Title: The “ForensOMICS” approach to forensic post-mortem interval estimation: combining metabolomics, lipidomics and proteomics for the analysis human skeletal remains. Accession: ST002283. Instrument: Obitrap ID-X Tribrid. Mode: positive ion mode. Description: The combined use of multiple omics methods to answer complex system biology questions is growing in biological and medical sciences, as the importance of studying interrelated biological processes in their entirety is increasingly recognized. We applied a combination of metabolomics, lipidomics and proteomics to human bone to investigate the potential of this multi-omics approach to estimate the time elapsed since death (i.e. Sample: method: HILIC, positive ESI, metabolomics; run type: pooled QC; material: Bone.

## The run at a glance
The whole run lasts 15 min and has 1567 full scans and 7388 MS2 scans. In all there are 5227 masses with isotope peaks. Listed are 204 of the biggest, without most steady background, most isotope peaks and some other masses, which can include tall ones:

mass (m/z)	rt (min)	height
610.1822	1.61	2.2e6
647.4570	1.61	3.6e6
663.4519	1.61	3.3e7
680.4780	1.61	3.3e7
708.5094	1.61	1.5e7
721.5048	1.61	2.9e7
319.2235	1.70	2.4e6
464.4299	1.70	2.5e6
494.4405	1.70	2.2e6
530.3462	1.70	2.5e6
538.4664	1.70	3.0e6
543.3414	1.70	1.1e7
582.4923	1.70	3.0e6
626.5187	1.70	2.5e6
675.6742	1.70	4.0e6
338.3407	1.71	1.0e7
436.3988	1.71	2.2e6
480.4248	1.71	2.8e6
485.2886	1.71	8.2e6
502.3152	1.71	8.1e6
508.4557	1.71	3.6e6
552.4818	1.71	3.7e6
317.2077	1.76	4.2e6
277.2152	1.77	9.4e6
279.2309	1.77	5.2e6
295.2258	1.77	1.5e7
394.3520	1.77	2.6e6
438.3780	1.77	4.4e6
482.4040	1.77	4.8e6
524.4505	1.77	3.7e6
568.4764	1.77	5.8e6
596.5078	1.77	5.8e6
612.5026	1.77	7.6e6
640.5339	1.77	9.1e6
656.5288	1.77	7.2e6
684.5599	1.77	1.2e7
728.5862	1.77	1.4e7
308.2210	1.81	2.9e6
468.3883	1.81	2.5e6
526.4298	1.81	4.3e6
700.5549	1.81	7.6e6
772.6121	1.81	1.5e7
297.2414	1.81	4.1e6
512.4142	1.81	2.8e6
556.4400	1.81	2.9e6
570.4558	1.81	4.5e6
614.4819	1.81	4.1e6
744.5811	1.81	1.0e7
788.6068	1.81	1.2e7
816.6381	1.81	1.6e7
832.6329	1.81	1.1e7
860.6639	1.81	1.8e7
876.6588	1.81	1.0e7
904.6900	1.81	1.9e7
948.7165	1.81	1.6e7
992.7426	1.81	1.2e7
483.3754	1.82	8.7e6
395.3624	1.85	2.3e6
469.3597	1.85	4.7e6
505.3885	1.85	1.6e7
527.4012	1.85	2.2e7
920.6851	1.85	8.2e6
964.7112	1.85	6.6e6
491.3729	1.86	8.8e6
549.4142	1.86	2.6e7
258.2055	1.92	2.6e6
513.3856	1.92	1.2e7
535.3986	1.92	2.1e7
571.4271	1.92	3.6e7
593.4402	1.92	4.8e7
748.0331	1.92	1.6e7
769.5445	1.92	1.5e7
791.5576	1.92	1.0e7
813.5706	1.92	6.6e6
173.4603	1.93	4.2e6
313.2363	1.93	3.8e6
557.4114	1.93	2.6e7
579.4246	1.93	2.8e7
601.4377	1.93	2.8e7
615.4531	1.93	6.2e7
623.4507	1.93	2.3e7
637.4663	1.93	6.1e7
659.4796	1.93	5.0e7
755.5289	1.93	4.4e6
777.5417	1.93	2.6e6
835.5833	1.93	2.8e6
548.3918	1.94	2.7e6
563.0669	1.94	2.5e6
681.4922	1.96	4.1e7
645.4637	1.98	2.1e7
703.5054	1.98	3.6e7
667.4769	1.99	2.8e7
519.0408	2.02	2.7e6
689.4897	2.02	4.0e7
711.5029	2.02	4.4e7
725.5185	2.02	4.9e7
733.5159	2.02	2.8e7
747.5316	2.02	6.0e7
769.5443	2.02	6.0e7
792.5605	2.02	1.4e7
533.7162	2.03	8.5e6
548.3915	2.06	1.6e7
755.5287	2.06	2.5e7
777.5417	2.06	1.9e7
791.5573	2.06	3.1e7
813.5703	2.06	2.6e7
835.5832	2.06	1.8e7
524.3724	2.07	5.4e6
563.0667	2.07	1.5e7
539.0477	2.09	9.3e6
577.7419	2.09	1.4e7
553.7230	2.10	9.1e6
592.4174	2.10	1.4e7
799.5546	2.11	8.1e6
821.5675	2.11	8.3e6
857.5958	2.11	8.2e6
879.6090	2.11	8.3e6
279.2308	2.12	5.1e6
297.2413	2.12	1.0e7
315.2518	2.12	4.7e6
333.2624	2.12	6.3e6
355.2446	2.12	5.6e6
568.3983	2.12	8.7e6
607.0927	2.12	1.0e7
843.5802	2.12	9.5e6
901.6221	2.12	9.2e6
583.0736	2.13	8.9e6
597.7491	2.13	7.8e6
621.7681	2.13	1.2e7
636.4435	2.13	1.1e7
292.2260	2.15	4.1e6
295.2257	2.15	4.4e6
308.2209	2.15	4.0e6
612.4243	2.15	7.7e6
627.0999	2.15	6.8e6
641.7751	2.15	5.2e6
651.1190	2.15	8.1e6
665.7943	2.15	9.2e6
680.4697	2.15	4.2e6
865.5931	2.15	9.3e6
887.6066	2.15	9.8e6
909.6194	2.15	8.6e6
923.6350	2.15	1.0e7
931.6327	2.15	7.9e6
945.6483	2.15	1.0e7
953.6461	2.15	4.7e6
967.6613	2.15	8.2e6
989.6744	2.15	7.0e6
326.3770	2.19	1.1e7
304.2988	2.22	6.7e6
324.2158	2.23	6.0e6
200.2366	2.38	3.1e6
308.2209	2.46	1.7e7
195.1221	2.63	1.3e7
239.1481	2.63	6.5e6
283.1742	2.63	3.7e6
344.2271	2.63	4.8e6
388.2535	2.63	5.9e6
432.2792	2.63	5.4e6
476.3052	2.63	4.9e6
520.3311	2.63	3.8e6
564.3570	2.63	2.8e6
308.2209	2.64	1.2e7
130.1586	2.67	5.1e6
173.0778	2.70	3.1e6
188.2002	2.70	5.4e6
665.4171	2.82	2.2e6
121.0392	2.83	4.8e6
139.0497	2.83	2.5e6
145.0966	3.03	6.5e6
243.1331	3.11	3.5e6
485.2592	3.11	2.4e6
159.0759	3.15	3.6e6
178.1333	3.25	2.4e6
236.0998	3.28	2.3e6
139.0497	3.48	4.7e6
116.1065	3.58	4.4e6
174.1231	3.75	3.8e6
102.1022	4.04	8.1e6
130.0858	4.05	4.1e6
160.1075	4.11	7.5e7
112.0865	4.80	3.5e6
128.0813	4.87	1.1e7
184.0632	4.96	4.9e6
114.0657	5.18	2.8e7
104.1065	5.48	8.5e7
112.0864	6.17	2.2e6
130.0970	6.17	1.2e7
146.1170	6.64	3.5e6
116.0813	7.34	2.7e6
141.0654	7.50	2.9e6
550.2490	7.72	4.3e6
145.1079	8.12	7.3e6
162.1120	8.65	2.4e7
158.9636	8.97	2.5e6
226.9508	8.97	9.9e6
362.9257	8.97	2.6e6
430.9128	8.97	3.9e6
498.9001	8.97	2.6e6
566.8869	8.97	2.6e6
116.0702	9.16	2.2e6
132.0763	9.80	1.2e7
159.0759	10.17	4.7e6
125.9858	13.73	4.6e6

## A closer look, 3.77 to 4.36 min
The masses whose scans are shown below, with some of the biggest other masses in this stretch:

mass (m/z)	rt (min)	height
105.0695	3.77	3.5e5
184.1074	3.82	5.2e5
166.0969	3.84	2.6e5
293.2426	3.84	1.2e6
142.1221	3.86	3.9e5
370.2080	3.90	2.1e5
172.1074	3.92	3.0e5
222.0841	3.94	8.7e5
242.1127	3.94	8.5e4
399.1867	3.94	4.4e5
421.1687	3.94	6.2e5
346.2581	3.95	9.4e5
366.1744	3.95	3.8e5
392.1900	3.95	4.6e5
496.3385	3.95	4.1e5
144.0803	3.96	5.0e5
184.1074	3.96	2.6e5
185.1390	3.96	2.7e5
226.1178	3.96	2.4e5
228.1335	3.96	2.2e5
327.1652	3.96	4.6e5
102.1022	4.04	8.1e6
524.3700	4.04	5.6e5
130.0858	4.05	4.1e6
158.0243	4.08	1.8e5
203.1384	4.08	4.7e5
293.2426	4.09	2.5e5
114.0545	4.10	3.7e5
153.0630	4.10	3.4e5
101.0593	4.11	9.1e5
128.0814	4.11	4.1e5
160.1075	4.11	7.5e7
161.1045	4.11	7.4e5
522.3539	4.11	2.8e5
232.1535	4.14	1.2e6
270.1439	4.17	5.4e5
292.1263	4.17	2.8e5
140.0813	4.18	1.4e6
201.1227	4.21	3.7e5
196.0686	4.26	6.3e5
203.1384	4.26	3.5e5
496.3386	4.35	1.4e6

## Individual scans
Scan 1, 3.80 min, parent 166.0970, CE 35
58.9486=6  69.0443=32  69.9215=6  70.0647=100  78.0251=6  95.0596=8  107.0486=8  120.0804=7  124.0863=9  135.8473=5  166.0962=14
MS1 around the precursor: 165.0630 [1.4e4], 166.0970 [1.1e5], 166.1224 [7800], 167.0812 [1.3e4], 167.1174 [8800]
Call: The ion is C8H12N3O+. Confidence 0.99.
Assigned peaks: m/z 69.0443 C3H5N2+ (loss of C5H7NO) | m/z 70.0647 C4H8N+ (loss of C4H4N2O) | m/z 95.0596 C5H7N2+ (loss of C3H5NO) | m/z 107.0486 C7H7O+ (loss of CH5N3) | m/z 124.0863 C6H10N3+ (loss of C2H2O) | m/z 166.0962 C8H12N3O+ precursor

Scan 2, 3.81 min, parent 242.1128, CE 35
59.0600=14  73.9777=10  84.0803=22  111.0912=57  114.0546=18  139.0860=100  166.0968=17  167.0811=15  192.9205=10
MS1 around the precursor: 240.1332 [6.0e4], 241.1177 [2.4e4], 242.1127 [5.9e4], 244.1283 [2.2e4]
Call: C10H16N3O4+; most likely C10H15N3O4 as [M+H]+. No structure assigned. Confidence 0.73.
Assigned peaks: m/z 59.0600 C2H7N2+ | m/z 84.0803 C5H10N+ | m/z 111.0912 C6H11N2+ | m/z 114.0546 C5H8NO2+ | m/z 139.0860 C7H11N2O+ | m/z 166.0968 C8H12N3O+ (loss of C2H4O3) | m/z 167.0811 C8H11N2O2+ (loss of C2H5NO2)

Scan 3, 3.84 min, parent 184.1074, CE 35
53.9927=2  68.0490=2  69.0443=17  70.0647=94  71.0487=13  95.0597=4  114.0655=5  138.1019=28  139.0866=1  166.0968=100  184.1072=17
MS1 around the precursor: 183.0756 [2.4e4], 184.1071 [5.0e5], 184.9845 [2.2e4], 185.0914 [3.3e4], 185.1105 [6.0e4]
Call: The ion is C8H14N3O2+. Confidence 0.99.
Assigned peaks: m/z 69.0443 C3H5N2+ | m/z 70.0647 C4H8N+ | m/z 71.0487 C4H7O+ | m/z 95.0597 C5H7N2+ (loss of C3H7NO2) | m/z 114.0655 C4H8N3O+ (loss of C4H6O) | m/z 138.1019 C7H12N3+ (loss of CH2O2) | m/z 166.0968 C8H12N3O+ (loss of H2O) | m/z 184.1072 C8H14N3O2+ precursor

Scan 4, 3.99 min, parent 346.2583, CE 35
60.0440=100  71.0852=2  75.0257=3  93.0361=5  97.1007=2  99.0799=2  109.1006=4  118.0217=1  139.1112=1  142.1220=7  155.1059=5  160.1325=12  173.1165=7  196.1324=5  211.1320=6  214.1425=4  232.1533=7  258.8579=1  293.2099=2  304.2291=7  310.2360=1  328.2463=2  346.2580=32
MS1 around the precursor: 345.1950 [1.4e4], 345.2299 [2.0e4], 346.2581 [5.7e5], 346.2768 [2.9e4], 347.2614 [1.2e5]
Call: Candidate ion formulas, none certain: C18H36NO5+, score 0.75. The first would be C18H35NO5 as [M+H]+. Under C18H36NO5+: fragment formulas: 232.1533 C11H22NO4+, 214.1425 C11H20NO3+, 173.1165 C9H17O3+, 160.1325 C8H18NO2+, 155.1059 C9H15O2+, 142.1220 C8H16NO+, 109.1006 C8H13+, 60.0440 C2H6NO+. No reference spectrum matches.

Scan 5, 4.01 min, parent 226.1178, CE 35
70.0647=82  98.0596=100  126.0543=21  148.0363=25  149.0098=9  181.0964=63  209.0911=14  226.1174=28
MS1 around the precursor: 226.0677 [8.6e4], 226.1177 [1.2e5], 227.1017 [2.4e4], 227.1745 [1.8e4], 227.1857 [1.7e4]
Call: The ion is C10H16N3O3+. Confidence 0.99. Class: Carboxylic acids and derivatives.
Assigned peaks: m/z 70.0647 C4H8N+ | m/z 98.0596 C5H8NO+ | m/z 126.0543 C6H8NO2+ | m/z 181.0964 C9H13N2O2+ (loss of CH3NO) | m/z 209.0911 C10H13N2O3+ (loss of NH3) | m/z 226.1174 C10H16N3O3+ precursor

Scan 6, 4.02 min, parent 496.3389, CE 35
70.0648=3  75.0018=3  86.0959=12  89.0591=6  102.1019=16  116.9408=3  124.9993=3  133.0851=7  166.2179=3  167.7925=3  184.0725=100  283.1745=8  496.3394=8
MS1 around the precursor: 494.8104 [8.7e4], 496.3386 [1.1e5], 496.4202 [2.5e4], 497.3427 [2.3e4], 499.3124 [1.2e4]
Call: The ion is C24H51NO7P+. Confidence 1.00. Class: Glycerophospholipids.
Assigned peaks: m/z 86.0959 C5H12N+ | m/z 184.0725 C5H15NO4P+ | m/z 496.3394 C24H51NO7P+ precursor

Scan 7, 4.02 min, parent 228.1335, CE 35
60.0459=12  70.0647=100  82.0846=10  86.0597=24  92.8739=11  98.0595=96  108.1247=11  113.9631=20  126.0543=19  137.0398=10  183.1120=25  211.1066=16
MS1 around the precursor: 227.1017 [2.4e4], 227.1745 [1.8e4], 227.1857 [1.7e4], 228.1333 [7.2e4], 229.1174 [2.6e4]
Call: Tentative composition C10H18N3O3+. Confidence 0.87. Class: Carboxylic acids and derivatives.
Possible structures for C10H17N3O3 [M+H]+ (probability): 0.11 NC(=O)CCCNC(=O)C1CCCN1C=O (in silico) | 0.89 not listed
Assigned peaks: m/z 70.0647 C4H8N+ | m/z 86.0597 C4H8NO+ | m/z 98.0595 C5H8NO+ | m/z 126.0543 C6H8NO2+ | m/z 183.1120 C9H15N2O2+ (loss of CH3NO) | m/z 211.1066 C10H15N2O3+ (loss of NH3)

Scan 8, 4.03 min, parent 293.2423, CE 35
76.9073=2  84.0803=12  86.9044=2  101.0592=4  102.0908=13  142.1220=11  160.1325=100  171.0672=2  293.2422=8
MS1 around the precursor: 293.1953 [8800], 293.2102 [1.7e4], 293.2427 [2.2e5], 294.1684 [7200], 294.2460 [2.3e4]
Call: The ion is C14H33N2O4+. Confidence 1.00.
Assigned peaks: m/z 84.0803 C5H10N+ | m/z 101.0592 C5H9O2+ | m/z 102.0908 C5H12NO+ | m/z 142.1220 C8H16NO+ | m/z 160.1325 C8H18NO2+ | m/z 293.2422 C14H33N2O4+ precursor

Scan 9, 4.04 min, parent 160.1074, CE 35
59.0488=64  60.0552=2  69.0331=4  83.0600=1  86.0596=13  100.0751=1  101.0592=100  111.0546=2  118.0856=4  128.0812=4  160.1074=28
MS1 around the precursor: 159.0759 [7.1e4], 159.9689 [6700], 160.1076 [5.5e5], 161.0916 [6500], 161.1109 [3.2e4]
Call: C6H14N3O2+; most likely C6H13N3O2 as [M+H]+. No structure assigned. Confidence 1.00. Class: Carboxylic acids and derivatives.
Possible structures for C6H13N3O2 [M+H]+ (probability): 0.49 Guanidinobutyric acid methyl ester, COC(=O)CCCNC(=N)N | 0.51 not listed
Assigned peaks: m/z 59.0488 C3H7O+ | m/z 86.0596 C4H8NO+ (loss of C2H6N2O) | m/z 101.0592 C5H9O2+ (loss of CH5N3) | m/z 160.1074 C6H14N3O2+ precursor

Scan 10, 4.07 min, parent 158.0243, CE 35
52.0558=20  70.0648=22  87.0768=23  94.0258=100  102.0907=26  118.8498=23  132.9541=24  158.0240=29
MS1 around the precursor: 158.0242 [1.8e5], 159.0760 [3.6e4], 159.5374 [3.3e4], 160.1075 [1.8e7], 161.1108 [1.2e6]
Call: Formula: undetermined. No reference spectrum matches.

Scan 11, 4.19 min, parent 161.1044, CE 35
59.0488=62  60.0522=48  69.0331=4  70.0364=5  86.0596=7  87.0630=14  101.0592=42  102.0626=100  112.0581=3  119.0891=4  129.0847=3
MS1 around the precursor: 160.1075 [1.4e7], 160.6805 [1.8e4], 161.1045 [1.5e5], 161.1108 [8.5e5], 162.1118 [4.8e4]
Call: Formula: undetermined. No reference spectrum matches. The spectrum may be mixed.

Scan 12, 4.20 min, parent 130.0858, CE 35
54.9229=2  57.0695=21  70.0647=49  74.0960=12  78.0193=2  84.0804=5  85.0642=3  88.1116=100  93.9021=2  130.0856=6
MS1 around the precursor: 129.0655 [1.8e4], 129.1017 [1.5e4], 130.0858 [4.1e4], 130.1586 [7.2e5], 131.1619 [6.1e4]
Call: C6H12NO2+; most likely C6H11NO2 as [M+H]+. No structure assigned. The spectrum may be mixed.

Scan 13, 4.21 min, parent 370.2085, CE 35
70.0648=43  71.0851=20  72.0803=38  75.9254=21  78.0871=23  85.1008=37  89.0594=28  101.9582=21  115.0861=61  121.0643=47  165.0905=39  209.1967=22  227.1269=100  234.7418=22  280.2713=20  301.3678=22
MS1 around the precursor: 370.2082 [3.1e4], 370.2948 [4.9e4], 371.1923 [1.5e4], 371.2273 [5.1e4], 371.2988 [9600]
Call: Formula: undetermined. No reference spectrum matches. The spectrum may be mixed.

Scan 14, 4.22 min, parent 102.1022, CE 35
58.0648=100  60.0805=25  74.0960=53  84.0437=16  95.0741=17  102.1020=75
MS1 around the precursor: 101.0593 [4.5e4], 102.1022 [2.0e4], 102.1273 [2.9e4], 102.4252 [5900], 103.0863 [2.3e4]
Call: C4H12N3+; most likely C4H11N3 as [M+H]+. No structure assigned. Confidence 0.82. The spectrum may be mixed.
Assigned peaks: m/z 58.0648 C3H8N+ (loss of CH4N2) | m/z 60.0805 C3H10N+ (loss of CH2N2) | m/z 102.1020 C4H12N3+ precursor

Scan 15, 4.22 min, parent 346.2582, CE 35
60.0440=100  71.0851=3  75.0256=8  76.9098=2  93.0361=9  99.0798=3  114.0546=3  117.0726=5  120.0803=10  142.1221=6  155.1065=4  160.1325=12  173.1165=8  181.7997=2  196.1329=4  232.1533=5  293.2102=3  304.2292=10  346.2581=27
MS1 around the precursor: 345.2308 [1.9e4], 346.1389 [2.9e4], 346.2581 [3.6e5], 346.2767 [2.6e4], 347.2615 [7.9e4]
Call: Candidate ion formulas, none certain: C18H36NO5+, score 0.53. Under C18H36NO5+: peaks explained: 232.1533 C11H22NO4+, 173.1165 C9H17O3+, 160.1325 C8H18NO2+, 142.1221 C8H16NO+, 120.0803 C8H10N+, 60.0440 C2H6NO+. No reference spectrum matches.

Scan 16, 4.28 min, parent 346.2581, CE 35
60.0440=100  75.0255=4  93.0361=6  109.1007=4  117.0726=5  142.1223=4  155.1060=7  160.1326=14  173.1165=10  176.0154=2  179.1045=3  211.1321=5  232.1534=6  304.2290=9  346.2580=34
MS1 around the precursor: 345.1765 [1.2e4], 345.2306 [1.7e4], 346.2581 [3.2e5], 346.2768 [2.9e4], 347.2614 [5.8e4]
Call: Candidate ion formulas, none certain: C18H36NO5+, score 0.75. The first would be C18H35NO5 as [M+H]+. Under C18H36NO5+: fragment formulas: 232.1534 C11H22NO4+, 173.1165 C9H17O3+, 160.1326 C8H18NO2+, 155.1060 C9H15O2+, 109.1007 C8H13+, 60.0440 C2H6NO+. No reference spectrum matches.

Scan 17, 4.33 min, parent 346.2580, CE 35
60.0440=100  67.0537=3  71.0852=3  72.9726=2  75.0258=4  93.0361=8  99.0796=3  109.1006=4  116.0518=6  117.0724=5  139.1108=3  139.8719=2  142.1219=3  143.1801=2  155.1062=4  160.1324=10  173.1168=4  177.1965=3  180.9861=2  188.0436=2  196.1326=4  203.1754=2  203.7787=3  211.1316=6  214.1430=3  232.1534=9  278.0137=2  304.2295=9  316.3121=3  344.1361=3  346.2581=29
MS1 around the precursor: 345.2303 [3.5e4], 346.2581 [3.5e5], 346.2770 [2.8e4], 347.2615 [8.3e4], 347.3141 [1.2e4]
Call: Candidate ion formulas, none certain: C18H36NO5+, score 0.38. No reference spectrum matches.

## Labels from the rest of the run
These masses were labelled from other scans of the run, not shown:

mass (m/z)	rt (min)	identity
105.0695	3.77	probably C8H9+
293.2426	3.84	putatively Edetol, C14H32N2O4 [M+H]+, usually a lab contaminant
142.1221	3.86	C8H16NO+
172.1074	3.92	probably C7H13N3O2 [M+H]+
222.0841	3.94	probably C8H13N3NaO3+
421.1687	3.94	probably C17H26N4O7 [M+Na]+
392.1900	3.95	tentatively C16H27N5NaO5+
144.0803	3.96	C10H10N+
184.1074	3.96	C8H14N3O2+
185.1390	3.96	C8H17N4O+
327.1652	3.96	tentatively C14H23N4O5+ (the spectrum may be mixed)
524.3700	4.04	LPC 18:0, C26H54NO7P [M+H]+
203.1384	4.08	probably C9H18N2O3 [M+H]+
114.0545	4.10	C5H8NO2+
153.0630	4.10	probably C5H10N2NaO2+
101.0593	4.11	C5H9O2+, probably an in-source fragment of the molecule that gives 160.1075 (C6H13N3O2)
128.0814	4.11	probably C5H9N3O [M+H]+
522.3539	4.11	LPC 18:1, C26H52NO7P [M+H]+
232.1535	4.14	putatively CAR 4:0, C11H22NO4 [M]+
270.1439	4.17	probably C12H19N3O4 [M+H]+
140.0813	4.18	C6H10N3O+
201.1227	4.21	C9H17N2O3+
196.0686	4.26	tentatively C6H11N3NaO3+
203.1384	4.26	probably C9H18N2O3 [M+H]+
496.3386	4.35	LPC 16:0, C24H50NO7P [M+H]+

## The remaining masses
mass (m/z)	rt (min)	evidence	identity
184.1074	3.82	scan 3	C8H14N3O2+
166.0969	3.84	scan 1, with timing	C8H12N3O+, probably an in-source fragment of the molecule that gives 184.1074 (C8H14N3O2+)
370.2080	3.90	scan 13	unlabelled
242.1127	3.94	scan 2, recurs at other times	probably C10H15N3O4 [M+H]+ (perhaps background, or a peak's tail)
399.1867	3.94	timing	probably [M+H]+ of the molecule that gives 421.1687 (C17H26N4O7)
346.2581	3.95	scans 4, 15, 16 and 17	unlabelled
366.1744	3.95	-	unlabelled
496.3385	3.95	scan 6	C24H51NO7P+
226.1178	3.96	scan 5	C10H16N3O3+
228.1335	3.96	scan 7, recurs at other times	tentatively C10H18N3O3+ (perhaps background, or a peak's tail)
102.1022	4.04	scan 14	probably C4H11N3 [M+H]+ (the spectrum may be mixed)
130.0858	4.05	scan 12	probably C6H11NO2 [M+H]+ (the spectrum may be mixed)
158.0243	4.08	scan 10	unlabelled
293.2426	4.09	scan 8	C14H33N2O4+
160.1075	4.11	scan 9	probably C6H13N3O2 [M+H]+
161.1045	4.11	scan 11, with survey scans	probably an isotope peak of 160.1075
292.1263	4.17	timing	probably [M+Na]+ of the molecule that gives 270.1439 (C12H19N3O4)

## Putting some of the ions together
- At 3.94 min, 2 masses probably come from one molecule, C17H26N4O7: 421.1687 [M+Na]+ and 399.1867 [M+H]+.
- At 4.11 min, 2 masses probably come from one molecule, C6H13N3O2: 160.1075 [M+H]+ and 101.0593 fragment.
- At 4.17 min, 2 masses probably come from one molecule, C12H19N3O4: 270.1439 [M+H]+ and 292.1263 [M+Na]+.